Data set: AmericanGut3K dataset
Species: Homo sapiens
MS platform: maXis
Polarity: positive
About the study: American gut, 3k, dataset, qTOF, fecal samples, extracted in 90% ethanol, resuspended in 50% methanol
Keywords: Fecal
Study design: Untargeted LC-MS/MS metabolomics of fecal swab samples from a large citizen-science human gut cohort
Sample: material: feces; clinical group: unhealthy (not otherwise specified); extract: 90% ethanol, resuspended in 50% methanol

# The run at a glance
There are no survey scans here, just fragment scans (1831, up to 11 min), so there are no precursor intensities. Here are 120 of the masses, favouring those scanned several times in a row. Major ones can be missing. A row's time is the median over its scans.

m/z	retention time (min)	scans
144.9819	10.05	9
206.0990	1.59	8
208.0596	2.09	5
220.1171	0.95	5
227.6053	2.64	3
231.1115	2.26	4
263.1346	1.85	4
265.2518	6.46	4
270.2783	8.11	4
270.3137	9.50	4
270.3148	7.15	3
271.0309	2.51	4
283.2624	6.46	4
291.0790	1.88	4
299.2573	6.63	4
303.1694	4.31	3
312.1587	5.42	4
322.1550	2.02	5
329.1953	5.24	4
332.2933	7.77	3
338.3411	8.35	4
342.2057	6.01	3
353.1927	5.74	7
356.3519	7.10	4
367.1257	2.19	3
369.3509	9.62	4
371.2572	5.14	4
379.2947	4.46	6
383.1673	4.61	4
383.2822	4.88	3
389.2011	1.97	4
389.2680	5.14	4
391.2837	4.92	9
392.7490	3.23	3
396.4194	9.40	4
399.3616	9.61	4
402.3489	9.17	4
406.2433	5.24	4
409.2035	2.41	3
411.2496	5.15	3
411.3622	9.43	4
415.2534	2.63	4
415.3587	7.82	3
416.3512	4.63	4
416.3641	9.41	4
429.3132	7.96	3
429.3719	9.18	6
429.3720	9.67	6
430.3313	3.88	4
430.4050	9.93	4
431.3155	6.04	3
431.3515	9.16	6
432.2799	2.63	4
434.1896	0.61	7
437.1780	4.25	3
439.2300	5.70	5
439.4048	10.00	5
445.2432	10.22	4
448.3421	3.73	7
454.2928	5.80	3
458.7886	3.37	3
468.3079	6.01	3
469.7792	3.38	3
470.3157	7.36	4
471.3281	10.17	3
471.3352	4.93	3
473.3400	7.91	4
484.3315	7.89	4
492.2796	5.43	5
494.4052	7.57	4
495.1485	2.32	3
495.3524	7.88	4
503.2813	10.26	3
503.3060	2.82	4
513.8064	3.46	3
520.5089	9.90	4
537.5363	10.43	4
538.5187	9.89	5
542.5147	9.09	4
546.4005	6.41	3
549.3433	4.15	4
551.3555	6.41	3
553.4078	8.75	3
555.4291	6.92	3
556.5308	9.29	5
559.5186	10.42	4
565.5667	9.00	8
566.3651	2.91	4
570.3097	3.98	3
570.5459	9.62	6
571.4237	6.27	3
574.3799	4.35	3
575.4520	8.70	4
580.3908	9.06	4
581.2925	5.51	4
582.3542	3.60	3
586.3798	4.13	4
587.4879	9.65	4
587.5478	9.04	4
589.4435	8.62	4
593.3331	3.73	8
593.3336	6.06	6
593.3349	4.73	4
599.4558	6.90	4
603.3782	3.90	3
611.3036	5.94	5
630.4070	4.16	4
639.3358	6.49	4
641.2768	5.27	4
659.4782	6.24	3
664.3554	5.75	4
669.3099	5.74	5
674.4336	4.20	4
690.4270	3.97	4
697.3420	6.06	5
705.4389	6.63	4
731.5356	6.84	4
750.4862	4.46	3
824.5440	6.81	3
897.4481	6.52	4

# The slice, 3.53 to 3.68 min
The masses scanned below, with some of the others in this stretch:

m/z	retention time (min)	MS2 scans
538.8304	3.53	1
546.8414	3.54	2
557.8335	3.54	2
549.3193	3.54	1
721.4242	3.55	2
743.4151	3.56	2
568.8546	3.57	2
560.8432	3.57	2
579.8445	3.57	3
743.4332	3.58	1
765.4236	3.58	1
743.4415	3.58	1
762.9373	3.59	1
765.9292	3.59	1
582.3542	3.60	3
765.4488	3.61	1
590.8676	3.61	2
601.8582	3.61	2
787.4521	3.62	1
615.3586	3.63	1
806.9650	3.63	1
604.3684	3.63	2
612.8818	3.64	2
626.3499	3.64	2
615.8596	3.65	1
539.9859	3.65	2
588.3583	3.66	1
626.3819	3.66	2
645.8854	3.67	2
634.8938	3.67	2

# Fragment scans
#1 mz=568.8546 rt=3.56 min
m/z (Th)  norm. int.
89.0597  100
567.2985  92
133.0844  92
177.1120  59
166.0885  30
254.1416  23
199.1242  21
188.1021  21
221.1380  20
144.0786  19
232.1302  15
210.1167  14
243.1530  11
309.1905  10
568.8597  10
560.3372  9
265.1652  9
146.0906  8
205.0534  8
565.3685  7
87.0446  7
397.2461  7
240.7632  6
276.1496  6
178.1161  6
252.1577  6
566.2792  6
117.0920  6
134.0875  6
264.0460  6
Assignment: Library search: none. No formula scored well. By mass alone: 89.0597 C4H9O2+, 87.0446 C4H7O2+. Commonly read as 89.0597 (polyethylene glycol unit), though other structures fit.

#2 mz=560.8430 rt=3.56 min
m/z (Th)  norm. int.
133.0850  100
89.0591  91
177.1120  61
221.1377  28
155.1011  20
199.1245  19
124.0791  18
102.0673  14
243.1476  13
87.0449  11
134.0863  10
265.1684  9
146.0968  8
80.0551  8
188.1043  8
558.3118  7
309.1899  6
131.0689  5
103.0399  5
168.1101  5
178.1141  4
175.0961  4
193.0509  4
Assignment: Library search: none. No formula scored well. By mass alone: 146.0968 C10H12N+, 89.0591 C4H9O2+. Commonly read as 89.0591 (polyethylene glycol unit), though other structures fit.

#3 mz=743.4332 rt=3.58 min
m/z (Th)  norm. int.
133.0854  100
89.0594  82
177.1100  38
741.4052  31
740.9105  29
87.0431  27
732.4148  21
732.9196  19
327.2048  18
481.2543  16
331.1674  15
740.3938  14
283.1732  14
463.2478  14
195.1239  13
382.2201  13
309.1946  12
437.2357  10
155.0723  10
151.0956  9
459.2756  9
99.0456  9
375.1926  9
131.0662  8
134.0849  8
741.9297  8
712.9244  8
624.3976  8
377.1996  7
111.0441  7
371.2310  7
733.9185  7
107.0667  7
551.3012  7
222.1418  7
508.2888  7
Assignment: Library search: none. No formula scored well. By mass alone: 111.0441 C6H7O2+, 89.0594 C4H9O2+, 87.0431 C4H7O2+. Commonly read as 89.0594 (polyethylene glycol unit), though other structures fit.

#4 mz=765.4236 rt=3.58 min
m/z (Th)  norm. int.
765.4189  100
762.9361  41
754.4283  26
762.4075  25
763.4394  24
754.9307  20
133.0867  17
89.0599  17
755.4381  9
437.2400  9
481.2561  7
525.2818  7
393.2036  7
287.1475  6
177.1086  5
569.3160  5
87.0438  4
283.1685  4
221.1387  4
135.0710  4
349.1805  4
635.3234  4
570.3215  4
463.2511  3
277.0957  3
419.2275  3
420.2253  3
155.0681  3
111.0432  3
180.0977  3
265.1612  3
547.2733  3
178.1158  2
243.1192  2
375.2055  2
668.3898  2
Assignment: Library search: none. No formula scored well. By mass alone: 89.0599 C4H9O2+, 87.0438 C4H7O2+. Commonly read as 89.0599 (polyethylene glycol unit), though other structures fit.

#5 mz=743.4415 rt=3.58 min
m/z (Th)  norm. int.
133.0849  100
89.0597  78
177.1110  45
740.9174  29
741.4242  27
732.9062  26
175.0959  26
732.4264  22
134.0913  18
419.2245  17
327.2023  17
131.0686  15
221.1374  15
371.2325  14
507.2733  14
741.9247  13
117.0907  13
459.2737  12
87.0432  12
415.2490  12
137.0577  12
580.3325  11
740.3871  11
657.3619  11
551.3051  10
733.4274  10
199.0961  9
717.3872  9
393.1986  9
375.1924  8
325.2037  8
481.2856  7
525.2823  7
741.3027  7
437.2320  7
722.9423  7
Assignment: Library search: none. No formula scored well. By mass alone: 89.0597 C4H9O2+, 87.0432 C4H7O2+. Commonly read as 89.0597 (polyethylene glycol unit), though other structures fit.

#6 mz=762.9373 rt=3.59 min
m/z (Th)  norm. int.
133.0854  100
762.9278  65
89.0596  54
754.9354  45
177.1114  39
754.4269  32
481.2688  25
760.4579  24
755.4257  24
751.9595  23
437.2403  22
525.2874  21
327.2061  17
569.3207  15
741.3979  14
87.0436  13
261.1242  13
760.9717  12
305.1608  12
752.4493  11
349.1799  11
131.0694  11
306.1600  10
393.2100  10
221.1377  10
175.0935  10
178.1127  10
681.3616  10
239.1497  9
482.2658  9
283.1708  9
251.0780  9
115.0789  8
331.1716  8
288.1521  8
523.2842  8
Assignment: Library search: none. No formula scored well. By mass alone: 89.0596 C4H9O2+, 87.0436 C4H7O2+. Commonly read as 89.0596 (polyethylene glycol unit), though other structures fit.

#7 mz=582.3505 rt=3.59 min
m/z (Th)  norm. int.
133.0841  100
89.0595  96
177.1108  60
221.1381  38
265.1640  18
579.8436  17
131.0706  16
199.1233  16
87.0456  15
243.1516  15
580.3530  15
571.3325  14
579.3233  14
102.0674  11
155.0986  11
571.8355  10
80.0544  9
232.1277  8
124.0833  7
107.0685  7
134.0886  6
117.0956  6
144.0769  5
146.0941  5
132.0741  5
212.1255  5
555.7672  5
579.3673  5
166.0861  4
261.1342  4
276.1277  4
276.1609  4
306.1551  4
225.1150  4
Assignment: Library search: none. No formula scored well. By mass alone: 131.0706 C6H11O3+, 89.0595 C4H9O2+. Commonly read as 89.0595 (polyethylene glycol unit), though other structures fit.

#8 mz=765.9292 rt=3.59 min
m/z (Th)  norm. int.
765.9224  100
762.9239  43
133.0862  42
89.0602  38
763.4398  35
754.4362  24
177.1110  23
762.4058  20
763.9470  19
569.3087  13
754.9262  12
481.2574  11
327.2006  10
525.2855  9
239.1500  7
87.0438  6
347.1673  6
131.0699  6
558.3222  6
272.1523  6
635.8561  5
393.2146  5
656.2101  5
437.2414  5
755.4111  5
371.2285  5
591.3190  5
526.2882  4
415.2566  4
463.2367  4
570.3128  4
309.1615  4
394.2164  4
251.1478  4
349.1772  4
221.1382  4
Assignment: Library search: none. No formula scored well. By mass alone: 133.0862 C6H13O3+, 131.0699 C6H11O3+, 89.0602 C4H9O2+, 87.0438 C4H7O2+. Commonly read as 133.0862 (polyethylene glycol unit), 89.0602 (polyethylene glycol unit), though other structures fit.

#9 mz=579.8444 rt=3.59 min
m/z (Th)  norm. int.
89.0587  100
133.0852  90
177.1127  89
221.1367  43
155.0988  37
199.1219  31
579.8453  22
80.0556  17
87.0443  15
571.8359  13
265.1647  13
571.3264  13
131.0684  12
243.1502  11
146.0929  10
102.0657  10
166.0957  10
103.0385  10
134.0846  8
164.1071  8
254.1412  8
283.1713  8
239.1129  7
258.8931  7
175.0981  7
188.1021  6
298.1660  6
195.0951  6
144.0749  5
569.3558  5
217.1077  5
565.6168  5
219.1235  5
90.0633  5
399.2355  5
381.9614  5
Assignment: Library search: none. No formula scored well. By mass alone: 164.1071 C10H14NO+, 103.0385 C4H7O3+, 89.0587 C4H9O2+, 87.0443 C4H7O2+. Commonly read as 89.0587 (polyethylene glycol unit), though other structures fit.

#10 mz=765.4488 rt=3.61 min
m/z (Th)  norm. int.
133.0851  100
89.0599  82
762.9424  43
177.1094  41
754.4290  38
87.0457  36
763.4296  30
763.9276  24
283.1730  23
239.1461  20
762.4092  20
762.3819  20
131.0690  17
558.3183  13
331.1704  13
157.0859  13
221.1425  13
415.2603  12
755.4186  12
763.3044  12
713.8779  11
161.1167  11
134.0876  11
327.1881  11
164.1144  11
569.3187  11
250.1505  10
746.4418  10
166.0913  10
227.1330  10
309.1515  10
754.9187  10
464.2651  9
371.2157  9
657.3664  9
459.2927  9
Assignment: Best ion formula, uncertain: C34H69O18+.

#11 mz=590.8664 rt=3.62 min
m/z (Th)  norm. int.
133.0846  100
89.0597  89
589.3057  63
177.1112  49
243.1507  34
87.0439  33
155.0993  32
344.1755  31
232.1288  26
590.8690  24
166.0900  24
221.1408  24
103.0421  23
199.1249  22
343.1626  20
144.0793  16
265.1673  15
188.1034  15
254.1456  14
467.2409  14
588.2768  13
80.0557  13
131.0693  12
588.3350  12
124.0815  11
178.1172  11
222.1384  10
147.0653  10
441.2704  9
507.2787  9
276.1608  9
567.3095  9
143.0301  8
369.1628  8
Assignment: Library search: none. No formula scored well. By mass alone: 89.0597 C4H9O2+, 87.0439 C4H7O2+. Commonly read as 89.0597 (polyethylene glycol unit), though other structures fit.

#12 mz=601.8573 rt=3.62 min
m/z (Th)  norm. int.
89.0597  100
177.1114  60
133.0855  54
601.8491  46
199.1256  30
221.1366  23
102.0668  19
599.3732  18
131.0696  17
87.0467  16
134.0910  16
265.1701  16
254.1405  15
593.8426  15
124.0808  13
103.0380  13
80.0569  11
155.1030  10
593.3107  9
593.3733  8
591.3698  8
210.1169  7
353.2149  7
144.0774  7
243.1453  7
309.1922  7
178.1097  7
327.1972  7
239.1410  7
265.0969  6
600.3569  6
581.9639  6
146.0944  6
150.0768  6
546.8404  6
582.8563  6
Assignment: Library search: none. No formula scored well. By mass alone: 103.0380 C4H7O3+, 89.0597 C4H9O2+. Commonly read as 89.0597 (polyethylene glycol unit), though other structures fit.

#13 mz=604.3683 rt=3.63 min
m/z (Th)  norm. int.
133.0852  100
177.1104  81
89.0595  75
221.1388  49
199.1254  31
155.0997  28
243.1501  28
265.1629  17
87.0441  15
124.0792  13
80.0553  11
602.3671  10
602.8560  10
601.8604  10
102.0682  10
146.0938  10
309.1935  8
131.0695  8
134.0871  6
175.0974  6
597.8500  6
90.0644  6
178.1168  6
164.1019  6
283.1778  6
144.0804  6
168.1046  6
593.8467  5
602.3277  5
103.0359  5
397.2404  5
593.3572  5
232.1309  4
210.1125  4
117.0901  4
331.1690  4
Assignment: Best ion formula, uncertain: C30H54NO11+. This scan alone may not settle the call.
Peak assignments:
397.2404 C18H37O9+
331.1690 C23H23O2+
265.1629 C12H25O6+
232.1309 C14H18NO2+
221.1388 C10H21O5+
210.1125 C11H16NO3+
177.1104 C8H17O4+
144.0804 C10H10N+
133.0852 C6H13O3+
131.0695 C6H11O3+
117.0901 C6H13O2+
89.0595 C4H9O2+
87.0441 C4H7O2+

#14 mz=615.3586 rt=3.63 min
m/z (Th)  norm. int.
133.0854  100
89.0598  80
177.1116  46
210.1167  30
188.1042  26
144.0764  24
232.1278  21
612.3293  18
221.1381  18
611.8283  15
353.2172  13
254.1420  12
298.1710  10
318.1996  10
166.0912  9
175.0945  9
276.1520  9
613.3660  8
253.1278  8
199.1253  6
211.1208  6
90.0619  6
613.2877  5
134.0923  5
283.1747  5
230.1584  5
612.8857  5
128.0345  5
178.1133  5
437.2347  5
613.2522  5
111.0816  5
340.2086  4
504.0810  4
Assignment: Best ion formula, uncertain: C28H55O14+. Another ion of the same compound would help confirm this.
Peak assignments:
437.2347 C20H37O10+
353.2172 C16H33O8+
298.1710 C23H22+•
283.1747 C12H27O7+
253.1278 C10H21O7+
221.1381 C10H21O5+
177.1116 C8H17O4+
133.0854 C6H13O3+
89.0598 C4H9O2+

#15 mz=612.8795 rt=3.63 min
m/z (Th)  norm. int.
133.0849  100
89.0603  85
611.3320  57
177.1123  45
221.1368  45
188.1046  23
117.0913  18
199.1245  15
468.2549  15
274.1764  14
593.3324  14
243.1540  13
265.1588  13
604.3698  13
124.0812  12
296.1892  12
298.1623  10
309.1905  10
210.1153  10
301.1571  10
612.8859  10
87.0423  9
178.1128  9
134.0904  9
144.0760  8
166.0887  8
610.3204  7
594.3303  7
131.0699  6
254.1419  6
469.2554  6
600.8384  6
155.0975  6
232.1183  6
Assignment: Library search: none. No formula scored well. By mass alone: 117.0913 C6H13O2+, 89.0603 C4H9O2+. Commonly read as 89.0603 (polyethylene glycol unit), though other structures fit.

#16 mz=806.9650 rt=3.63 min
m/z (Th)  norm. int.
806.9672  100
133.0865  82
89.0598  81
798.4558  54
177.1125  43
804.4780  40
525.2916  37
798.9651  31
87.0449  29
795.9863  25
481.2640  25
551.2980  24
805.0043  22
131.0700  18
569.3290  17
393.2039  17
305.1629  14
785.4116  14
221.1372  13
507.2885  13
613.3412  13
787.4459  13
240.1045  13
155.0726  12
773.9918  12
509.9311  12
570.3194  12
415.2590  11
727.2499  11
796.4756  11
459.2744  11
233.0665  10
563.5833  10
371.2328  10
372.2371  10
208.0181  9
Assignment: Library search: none. No formula scored well. By mass alone: 131.0700 C6H11O3+, 89.0598 C4H9O2+. Commonly read as 89.0598 (polyethylene glycol unit), though other structures fit.

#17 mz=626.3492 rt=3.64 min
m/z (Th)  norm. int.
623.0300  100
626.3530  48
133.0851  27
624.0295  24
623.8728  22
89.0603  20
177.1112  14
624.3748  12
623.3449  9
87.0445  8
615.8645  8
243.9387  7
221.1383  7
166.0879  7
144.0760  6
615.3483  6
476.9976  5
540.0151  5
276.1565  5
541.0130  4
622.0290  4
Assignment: Best ion formula, uncertain: C30H53NNaO11+. Another ion of the same compound would help confirm this. Much of the strong signal is not assigned to this ion.

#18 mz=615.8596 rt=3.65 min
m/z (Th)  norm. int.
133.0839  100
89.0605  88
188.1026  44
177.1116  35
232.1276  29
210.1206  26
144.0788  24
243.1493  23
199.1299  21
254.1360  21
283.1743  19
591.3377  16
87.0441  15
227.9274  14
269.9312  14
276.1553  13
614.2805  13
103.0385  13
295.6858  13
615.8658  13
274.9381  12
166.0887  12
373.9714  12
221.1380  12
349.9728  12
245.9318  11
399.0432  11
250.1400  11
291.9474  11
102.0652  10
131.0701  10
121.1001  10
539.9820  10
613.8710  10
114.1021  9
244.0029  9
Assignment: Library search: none. No formula scored well. By mass alone: 131.0701 C6H11O3+, 121.1001 C9H13+, 103.0385 C4H7O3+, 102.0652 C3H8N3O+, 87.0441 C4H7O2+.

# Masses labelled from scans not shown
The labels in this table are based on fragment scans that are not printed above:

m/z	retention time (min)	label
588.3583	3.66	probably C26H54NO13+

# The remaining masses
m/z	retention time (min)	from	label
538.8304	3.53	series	likely a PEG-type polymer or detergent, in a series with steps of C2H4O
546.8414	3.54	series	likely a PEG-type polymer or detergent, in a series with steps of C2H4O
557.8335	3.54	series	likely a PEG-type polymer or detergent, in a series with steps of C2H4O
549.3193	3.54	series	likely a PEG-type polymer or detergent, in a series with steps of C2H4O
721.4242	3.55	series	likely a PEG-type polymer or detergent, in a series with steps of C2H4O
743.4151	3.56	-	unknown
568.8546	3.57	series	likely a PEG-type polymer or detergent, in a series with steps of C2H4O
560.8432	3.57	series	likely a PEG-type polymer or detergent, in a series with steps of C2H4O
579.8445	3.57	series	likely a PEG-type polymer or detergent, in a series with steps of C2H4O
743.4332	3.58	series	likely a PEG-type polymer or detergent, in a series with steps of C2H4O
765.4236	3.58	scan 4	unknown
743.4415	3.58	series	likely a PEG-type polymer or detergent, in a series with steps of C2H4O
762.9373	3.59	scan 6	unknown
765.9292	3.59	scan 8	unknown
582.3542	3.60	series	likely a PEG-type polymer or detergent, in a series with steps of C2H4O
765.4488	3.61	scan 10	tentatively C34H69O18+, in a PEG-type series, so probably a contaminant
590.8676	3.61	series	likely a PEG-type polymer or detergent, in a series with steps of C2H4O
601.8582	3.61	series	likely a PEG-type polymer or detergent, in a series with steps of C2H4O
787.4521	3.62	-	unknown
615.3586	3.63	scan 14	tentatively C28H55O14+
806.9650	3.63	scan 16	unknown
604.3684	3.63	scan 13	tentatively C30H54NO11+, in a PEG-type series, so probably a contaminant
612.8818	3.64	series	likely a PEG-type polymer or detergent, in a series with steps of C2H4O
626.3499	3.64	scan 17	tentatively C30H53NNaO11+ (the spectrum may be mixed)
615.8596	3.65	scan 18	unknown
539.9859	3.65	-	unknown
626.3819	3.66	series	likely a PEG-type polymer or detergent, in a series with steps of C2H4O
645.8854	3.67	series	likely a PEG-type polymer or detergent, in a series with steps of C2H4O
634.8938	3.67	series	likely a PEG-type polymer or detergent, in a series with steps of C2H4O